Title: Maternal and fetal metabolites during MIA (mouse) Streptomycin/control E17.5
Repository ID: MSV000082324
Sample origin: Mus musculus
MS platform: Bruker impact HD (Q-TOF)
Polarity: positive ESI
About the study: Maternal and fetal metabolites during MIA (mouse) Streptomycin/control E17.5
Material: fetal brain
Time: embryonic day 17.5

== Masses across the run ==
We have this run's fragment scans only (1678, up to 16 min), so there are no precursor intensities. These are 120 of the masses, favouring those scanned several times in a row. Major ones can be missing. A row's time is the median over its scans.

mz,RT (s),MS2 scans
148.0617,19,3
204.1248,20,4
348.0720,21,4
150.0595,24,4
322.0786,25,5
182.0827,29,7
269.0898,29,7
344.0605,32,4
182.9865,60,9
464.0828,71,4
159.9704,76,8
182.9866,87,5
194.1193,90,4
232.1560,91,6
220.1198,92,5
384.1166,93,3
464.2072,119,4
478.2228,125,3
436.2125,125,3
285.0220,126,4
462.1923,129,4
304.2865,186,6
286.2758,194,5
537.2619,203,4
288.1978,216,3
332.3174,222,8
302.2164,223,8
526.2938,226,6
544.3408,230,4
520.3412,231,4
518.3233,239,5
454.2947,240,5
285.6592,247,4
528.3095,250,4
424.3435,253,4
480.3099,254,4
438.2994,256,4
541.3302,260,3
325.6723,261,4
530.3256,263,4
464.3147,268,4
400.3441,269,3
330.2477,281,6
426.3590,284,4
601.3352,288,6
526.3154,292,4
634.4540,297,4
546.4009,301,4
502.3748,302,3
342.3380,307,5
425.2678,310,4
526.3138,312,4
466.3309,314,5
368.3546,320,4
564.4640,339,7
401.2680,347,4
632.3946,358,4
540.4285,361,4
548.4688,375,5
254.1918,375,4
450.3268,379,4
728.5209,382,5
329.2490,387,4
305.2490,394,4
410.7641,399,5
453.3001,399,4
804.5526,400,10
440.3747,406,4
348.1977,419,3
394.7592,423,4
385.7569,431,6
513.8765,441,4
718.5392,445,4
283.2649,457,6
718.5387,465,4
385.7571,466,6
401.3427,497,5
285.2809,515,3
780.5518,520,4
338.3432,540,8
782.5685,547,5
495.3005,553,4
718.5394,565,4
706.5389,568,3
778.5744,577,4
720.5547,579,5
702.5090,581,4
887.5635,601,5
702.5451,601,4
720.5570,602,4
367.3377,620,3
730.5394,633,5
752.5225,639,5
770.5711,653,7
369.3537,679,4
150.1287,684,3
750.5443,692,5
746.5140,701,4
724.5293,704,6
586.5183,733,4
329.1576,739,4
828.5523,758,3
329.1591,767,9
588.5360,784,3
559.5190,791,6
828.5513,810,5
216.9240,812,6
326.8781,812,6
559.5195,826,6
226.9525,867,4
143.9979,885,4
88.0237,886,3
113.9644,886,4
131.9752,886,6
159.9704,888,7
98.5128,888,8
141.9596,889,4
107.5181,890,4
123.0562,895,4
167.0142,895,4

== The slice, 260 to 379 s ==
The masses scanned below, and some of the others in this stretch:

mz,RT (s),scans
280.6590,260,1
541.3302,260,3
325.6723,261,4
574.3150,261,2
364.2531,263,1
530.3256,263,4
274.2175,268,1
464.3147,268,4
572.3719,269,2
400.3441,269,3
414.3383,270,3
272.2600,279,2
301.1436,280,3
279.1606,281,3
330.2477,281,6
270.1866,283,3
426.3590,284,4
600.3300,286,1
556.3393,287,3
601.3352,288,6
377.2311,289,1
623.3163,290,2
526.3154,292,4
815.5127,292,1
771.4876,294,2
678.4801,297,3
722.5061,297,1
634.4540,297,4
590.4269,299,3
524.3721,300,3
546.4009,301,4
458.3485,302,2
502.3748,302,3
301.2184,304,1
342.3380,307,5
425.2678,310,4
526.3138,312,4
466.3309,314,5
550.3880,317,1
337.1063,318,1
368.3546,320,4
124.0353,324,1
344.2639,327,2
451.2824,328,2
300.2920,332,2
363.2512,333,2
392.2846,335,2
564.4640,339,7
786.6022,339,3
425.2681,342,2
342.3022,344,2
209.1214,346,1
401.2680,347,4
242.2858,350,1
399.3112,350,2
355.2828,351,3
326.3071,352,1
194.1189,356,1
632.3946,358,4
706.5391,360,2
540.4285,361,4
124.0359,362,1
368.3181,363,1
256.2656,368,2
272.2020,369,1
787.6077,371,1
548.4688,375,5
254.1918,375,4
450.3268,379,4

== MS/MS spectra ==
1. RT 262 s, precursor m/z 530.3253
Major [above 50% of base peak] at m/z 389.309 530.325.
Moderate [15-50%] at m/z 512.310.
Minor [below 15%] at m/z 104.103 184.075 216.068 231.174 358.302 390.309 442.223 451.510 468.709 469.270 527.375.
Ion formula probably C27H49NO7P+.
Peak formulas, by exact mass: 216.068 C12H10NO3+; 231.174 C16H23O+; 389.309 C25H41O3+; 469.270 C25H42O6P+ loss of C2H7NO; 530.325 C27H49NO7P+ precursor

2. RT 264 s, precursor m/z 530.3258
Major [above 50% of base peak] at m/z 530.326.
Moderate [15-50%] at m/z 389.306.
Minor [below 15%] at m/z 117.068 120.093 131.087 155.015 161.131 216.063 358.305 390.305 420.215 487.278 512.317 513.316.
A weak lead: LPE 22:4, C27H48NO7P, [M+H]+.
Peak formulas, by exact mass: 131.087 C10H11+; 216.063 C5H15NO6P+; 389.306 C25H41O3+; 390.305 C24H40NO3+; 420.215 C19H35NO7P+; 512.317 C27H47NO6P+ loss of H2O; 530.326 C27H49NO7P+ precursor

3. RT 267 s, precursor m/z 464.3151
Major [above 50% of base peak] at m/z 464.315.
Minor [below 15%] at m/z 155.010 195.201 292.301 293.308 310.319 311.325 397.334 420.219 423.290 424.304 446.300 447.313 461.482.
Composition C23H47NO6P+; not identified further. This scan alone may not settle the call.

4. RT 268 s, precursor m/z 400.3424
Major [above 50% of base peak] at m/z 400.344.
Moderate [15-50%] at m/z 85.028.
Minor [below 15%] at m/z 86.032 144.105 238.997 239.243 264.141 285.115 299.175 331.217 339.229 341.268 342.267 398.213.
Composition C23H46NO4+; not identified further.
Peak formulas, by exact mass: 85.028 C4H5O2+; 341.268 C20H37O4+ loss of C3H9N; 342.267 C19H36NO4+ loss of C4H10; 400.344 C23H46NO4+ precursor

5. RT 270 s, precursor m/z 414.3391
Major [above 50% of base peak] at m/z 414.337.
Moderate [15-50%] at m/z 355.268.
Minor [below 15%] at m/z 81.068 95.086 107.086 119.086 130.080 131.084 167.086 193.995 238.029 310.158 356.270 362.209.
Ion formula probably C27H44NO2+.
Possible structures for C27H43NO2 [M+H]+ (probability): Rubijervine, CC1CCC2C(C)C3C(CC4C5CC=C6CC(O)CCC6(C)C5CC(O)C43C)N2C1, p=25%; other, p=75%
Peak formulas, by exact mass: 81.068 C6H9+; 95.086 C7H11+; 107.086 C8H11+; 119.086 C9H11+; 167.086 C13H11+; 355.268 C24H35O2+ loss of C3H9N; 414.337 C27H44NO2+ precursor

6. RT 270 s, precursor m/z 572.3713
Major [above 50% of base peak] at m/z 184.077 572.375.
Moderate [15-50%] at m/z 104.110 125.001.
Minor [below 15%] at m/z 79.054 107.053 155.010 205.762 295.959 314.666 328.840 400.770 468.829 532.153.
A weak lead: LPC 22:4, C30H54NO7P, [M+H]+.
Peak formulas, by exact mass: 79.054 C6H7+; 125.001 C2H6O4P+; 155.010 C3H8O5P+; 184.077 C12H10NO+; 572.375 C30H55NO7P+ precursor

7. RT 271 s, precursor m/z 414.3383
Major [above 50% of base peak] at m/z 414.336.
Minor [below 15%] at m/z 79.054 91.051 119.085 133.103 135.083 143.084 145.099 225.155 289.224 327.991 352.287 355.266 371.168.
Ion formula probably C27H44NO2+.

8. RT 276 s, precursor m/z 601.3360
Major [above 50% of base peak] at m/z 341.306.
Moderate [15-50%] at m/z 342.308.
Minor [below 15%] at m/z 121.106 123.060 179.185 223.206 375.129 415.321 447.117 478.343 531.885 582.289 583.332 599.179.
A weak lead: LPI 18:0, C27H53O12P, [M+H]+.
Peak formulas, by exact mass: 223.206 C15H27O+; 341.306 C21H41O3+; 583.332 C27H52O11P+ loss of H2O

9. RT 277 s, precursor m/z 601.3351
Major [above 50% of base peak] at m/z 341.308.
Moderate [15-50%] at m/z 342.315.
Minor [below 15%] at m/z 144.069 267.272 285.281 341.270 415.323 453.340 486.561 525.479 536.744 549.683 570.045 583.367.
Probably LPI 18:0, C27H53O12P, as [M+H]+.
Peak formulas, by exact mass: 267.272 C18H35O+; 285.281 C18H37O2+; 341.270 C20H37O4+; 341.308 C21H41O3+

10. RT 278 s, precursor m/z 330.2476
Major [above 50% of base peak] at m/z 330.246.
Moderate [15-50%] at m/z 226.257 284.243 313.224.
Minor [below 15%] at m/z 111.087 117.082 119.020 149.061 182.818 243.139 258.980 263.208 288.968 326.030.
Neutral losses: NH3 to 313.224, CH2O2 to 284.243. Candidate ion formulas, none certain: C18H36NO2S+ 0.10.

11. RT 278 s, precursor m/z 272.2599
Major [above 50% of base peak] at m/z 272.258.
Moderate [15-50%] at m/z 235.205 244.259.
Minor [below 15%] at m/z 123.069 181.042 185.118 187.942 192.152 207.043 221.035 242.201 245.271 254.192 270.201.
Ion formula probably C16H34NO2+. This scan alone may not settle the call. Some main peaks are unassigned, so the spectrum may be mixed.

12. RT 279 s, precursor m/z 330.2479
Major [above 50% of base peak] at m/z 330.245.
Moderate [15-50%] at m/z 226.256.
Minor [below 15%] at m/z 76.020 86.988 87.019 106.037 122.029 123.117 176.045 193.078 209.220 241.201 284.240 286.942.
Candidate ion formulas, none certain: C18H36NO2S+ 0.19.

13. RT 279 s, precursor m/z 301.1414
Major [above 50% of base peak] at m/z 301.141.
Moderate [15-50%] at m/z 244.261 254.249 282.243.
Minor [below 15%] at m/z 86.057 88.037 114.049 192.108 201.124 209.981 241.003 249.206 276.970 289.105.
Ion formula probably C16H22NaO4+. This ion alone may not settle the call.

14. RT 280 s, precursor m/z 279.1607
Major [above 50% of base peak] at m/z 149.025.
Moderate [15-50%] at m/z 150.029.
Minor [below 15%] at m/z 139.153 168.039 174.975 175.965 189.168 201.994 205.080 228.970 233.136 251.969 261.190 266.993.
Ion C16H23O4+, likely [M+H]+ of C16H22O4; structure open. Some main peaks are unassigned, so the spectrum may be mixed.

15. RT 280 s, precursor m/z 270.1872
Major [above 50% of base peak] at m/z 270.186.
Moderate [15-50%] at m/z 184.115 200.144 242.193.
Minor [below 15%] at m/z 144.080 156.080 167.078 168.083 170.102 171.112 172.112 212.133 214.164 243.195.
Ion C18H24NO+, likely [M+H]+ of C18H23NO; structure open.
Peak formulas, by exact mass: 144.080 C10H10N+; 156.080 C11H10N+; 168.083 C12H10N+; 172.112 C12H14N+ loss of C6H10O; 184.115 C13H14N+ loss of C5H10O; 200.144 C14H18N+ loss of C4H6O; 242.193 C17H24N+ loss of CO; 270.186 C18H24NO+ precursor

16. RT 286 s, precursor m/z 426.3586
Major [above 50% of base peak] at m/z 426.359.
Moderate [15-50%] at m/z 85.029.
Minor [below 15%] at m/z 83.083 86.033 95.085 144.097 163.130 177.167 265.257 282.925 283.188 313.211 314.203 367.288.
Composition C25H48NO4+; not identified further.
Peak formulas, by exact mass: 85.029 C4H5O2+; 95.085 C7H11+; 177.167 C13H21+; 265.257 C18H33O+; 367.288 C22H39O4+ loss of C3H9N; 426.359 C25H48NO4+ precursor

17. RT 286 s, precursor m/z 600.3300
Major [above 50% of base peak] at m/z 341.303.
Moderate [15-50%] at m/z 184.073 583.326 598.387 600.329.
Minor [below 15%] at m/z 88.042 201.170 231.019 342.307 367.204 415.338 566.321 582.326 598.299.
Ion formula probably C30H51NO9P+.
Peak formulas, by exact mass: 184.073 C5H15NO4P+; 341.303 C21H41O3+; 367.204 C20H32O4P+; 415.338 C24H48O3P+; 582.326 C30H49NO8P+ loss of H2O; 600.329 C30H51NO9P+ precursor

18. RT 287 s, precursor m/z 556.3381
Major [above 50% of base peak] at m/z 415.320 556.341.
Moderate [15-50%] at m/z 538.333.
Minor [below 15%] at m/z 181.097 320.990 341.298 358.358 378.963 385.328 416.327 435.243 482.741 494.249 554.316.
Fragments are those of a lysophosphatidylethanolamine. Mass fits LPE 24:5, C29H50NO7P, as [M+H]+. Double-bond position and branching are not determined.
Peak formulas, by exact mass: 415.320 C27H43O3+; 416.327 C23H47NO3P+; 538.333 C29H49NO6P+ loss of H2O; 556.341 C29H51NO7P+ precursor

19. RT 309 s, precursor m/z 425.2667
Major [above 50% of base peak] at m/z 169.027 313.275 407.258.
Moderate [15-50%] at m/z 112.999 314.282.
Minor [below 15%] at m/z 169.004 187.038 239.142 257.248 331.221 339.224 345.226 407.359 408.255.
Ion C20H42O7P+, likely [M+H]+ of C20H41O7P; structure open. Class: Glycerophospholipids.
Possible structures for C20H41O7P [M+H]+ (probability): CCCCCCCCCCCCCCCC(=O)OCC(O)COP(=O)(O)OC, p=51%; CCCCCCCCCCCCCCCC(=O)OC(CO)COP(=O)(O)OC (in silico), p=4%; other, p=45%
Peak formulas, by exact mass: 112.999 CH6O4P+; 169.004 C7H6O3P+; 187.038 C4H12O6P+; 239.142 C10H24O4P+; 257.248 C16H33O2+; 313.275 C19H37O3+; 407.258 C20H40O6P+ loss of H2O

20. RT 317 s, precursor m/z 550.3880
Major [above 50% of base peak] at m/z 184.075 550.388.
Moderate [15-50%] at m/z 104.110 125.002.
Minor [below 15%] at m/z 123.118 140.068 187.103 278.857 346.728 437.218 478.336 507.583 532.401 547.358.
Ion C28H57NO7P+, likely [M+H]+ of C28H56NO7P; structure open.
Peak formulas, by exact mass: 123.118 C9H15+; 125.002 C2H6O4P+; 478.336 C24H49NO6P+ loss of C4H8O; 550.388 C28H57NO7P+ precursor

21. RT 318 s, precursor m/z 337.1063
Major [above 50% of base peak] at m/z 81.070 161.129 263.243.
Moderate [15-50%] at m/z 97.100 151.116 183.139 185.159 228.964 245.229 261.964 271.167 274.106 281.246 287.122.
Fragments with one fitting formula: 97.100 C7H13+.

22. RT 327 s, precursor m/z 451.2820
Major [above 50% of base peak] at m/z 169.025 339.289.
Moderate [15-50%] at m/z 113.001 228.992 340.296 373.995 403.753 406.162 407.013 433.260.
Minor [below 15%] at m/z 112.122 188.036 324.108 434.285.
Ion formula probably C22H44O7P+.
Possible structures for C22H43O7P [M+H]+ (probability): CCCCCCCCC=CCCCCCCCC(=O)OC(CO)COP(=O)(O)OC, p=38%; CCCCCCCCC=CCCCCCCCC(=O)OCC(O)COP(=O)(O)OC, p=11%; other, p=51%
Peak formulas, by exact mass: 113.001 CH6O4P+; 169.025 C4H10O5P+; 339.289 C21H39O3+

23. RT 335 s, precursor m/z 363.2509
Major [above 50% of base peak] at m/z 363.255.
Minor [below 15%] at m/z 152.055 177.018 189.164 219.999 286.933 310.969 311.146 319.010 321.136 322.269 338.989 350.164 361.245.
Ion formula probably C20H36NaO4+. This ion alone may not settle the call.

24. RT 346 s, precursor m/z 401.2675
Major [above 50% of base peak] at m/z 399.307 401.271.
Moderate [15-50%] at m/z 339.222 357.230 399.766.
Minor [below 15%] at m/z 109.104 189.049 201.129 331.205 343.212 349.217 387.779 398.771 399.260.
Ion formula probably C23H38NaO4+. This ion alone may not settle the call. Some main peaks are unassigned, so the spectrum may be mixed.

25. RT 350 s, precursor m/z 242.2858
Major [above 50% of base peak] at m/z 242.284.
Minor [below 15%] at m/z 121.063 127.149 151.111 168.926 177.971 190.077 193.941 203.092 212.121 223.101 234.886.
Ion formula probably C16H36N+.

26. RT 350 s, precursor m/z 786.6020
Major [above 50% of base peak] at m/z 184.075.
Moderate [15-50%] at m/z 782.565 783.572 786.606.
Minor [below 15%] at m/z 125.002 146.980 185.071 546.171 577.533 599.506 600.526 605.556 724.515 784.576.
Ion formula probably C44H85NO8P+. This scan alone may not settle the call.
Peak formulas, by exact mass: 605.556 C39H73O4+; 786.606 C44H85NO8P+ precursor

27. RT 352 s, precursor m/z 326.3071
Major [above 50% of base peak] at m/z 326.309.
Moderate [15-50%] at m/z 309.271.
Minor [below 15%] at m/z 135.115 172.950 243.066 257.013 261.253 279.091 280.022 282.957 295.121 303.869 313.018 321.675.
Ion formula probably C20H40NO2+.

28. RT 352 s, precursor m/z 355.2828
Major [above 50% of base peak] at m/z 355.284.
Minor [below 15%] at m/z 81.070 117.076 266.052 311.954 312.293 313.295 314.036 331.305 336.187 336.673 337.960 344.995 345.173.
Ion formula probably C21H39O4+. This scan alone may not settle the call.

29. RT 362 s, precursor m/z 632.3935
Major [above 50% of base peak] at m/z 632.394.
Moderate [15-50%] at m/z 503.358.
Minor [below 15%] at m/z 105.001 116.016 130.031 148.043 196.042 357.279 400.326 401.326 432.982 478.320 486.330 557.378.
Ion C31H58N3O8S+, likely [M+H]+ of C31H57N3O8S; structure open. This scan alone may not settle the call.
Possible structures for C31H57N3O8S [M+H]+ (probability): CCCCCCCCCCCCCCCCCCOC(=O)CCSCC(NC(=O)CCC(N)C(=O)O)C(=O)NCC(=O)O (in silico), p=18%; other, p=82%
Peak formulas, by exact mass: 105.001 C3H5O2S+; 116.016 C4H6NOS+; 148.043 C5H10NO2S+; 632.394 C31H58N3O8S+ precursor

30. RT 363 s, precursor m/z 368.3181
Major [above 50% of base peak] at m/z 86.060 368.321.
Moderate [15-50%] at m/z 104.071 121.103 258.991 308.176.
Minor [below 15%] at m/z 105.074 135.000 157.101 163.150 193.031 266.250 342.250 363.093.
Ion C22H42NO3+, likely [M+H]+ of C22H41NO3; structure open.

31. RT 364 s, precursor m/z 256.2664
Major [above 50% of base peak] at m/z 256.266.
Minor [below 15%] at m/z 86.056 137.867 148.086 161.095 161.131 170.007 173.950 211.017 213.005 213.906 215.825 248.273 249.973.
Ion formula probably C16H34NO+. This scan alone may not settle the call.

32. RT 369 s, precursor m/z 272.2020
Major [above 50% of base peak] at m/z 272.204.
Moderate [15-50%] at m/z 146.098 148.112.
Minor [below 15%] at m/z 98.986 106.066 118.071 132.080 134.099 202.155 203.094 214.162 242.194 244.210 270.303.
Ion formula probably C18H26NO+. This scan alone may not settle the call.
Peak formulas, by exact mass: 106.066 C7H8N+; 132.080 C9H10N+; 146.098 C10H12N+; 148.112 C10H14N+; 214.162 C15H20N+ loss of C3H6O; 242.194 C17H24N+ loss of CH2O; 272.204 C18H26NO+ precursor

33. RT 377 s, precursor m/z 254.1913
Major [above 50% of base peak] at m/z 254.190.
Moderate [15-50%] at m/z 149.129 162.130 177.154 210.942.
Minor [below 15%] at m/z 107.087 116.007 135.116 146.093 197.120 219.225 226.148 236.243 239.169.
Ion formula probably C18H24N+.

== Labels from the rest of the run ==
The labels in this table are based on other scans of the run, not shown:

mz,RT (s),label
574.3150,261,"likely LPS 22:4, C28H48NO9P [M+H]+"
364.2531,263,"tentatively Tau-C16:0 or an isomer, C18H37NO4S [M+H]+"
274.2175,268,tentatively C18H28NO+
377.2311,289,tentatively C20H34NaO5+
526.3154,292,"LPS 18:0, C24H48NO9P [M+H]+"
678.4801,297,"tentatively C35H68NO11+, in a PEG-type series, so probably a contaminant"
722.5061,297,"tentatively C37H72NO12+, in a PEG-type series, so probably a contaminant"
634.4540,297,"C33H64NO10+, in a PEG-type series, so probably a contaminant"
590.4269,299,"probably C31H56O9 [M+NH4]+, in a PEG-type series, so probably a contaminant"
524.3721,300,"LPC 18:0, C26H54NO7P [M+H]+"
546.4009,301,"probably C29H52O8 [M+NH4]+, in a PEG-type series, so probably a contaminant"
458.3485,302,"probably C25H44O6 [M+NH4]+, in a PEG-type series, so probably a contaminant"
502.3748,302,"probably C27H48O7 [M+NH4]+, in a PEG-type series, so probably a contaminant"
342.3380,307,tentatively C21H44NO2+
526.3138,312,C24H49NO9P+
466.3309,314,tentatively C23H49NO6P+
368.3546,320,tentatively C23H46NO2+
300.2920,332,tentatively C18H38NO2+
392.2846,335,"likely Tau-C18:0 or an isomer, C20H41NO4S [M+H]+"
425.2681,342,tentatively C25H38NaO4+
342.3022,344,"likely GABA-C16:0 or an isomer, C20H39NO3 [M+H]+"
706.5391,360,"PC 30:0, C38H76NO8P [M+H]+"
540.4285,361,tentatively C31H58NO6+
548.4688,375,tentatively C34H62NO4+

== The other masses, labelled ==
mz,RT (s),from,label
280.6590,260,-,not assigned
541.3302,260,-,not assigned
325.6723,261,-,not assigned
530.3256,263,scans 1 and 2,"tentatively LPE 22:4, C27H48NO7P [M+H]+"
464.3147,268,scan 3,probably C23H47NO6P+
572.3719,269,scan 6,"tentatively LPC 22:4, C30H54NO7P [M+H]+"
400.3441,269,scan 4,C23H46NO4+
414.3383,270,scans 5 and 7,tentatively C27H44NO2+
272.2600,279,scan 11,tentatively C16H34NO2+ (the spectrum may be mixed)
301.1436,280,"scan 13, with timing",probably [M+Na]+ of the molecule that gives 279.1606 (C16H22O4)
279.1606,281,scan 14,probably C16H22O4 [M+H]+ (the spectrum may be mixed)
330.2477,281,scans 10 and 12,not assigned
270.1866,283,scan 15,probably C18H23NO [M+H]+
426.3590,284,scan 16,C25H48NO4+
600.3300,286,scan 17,tentatively C30H51NO9P+
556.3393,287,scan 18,"LPE 24:5, C29H50NO7P [M+H]+"
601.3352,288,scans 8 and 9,"likely LPI 18:0, C27H53O12P [M+H]+"
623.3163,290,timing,probably [M+Na]+ of the molecule that gives 601.3352 (likely LPI 18:0)
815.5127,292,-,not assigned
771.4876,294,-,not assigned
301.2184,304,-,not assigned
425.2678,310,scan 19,probably C20H41O7P [M+H]+
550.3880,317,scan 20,probably C28H56NO7P [M+H]+
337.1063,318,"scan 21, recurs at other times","not assigned (perhaps background, or a peak's tail)"
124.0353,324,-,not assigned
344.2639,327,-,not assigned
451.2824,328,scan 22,tentatively C22H44O7P+
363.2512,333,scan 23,tentatively C20H36NaO4+
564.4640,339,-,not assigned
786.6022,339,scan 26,tentatively C44H85NO8P+
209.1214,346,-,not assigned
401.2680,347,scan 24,tentatively C23H38NaO4+ (the spectrum may be mixed)
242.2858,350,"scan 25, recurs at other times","tentatively C16H36N+ (perhaps background, or a peak's tail)"
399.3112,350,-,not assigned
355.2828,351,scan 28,tentatively C21H39O4+
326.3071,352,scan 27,tentatively C20H40NO2+
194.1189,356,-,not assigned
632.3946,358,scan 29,probably C31H57N3O8S [M+H]+
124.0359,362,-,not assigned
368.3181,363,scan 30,probably C22H41NO3 [M+H]+
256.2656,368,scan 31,tentatively C16H34NO+
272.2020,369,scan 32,tentatively C18H26NO+
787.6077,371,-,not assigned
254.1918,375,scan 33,tentatively C18H24N+
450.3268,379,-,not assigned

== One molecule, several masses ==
- At 281 s, 2 masses probably come from one molecule, C16H22O4: 279.1606 [M+H]+ and 301.1436 [M+Na]+.
- At 288 s, 2 masses probably come from one molecule, likely LPI 18:0 (C27H53O12P): 601.3352 [M+H]+ and 623.3163 [M+Na]+.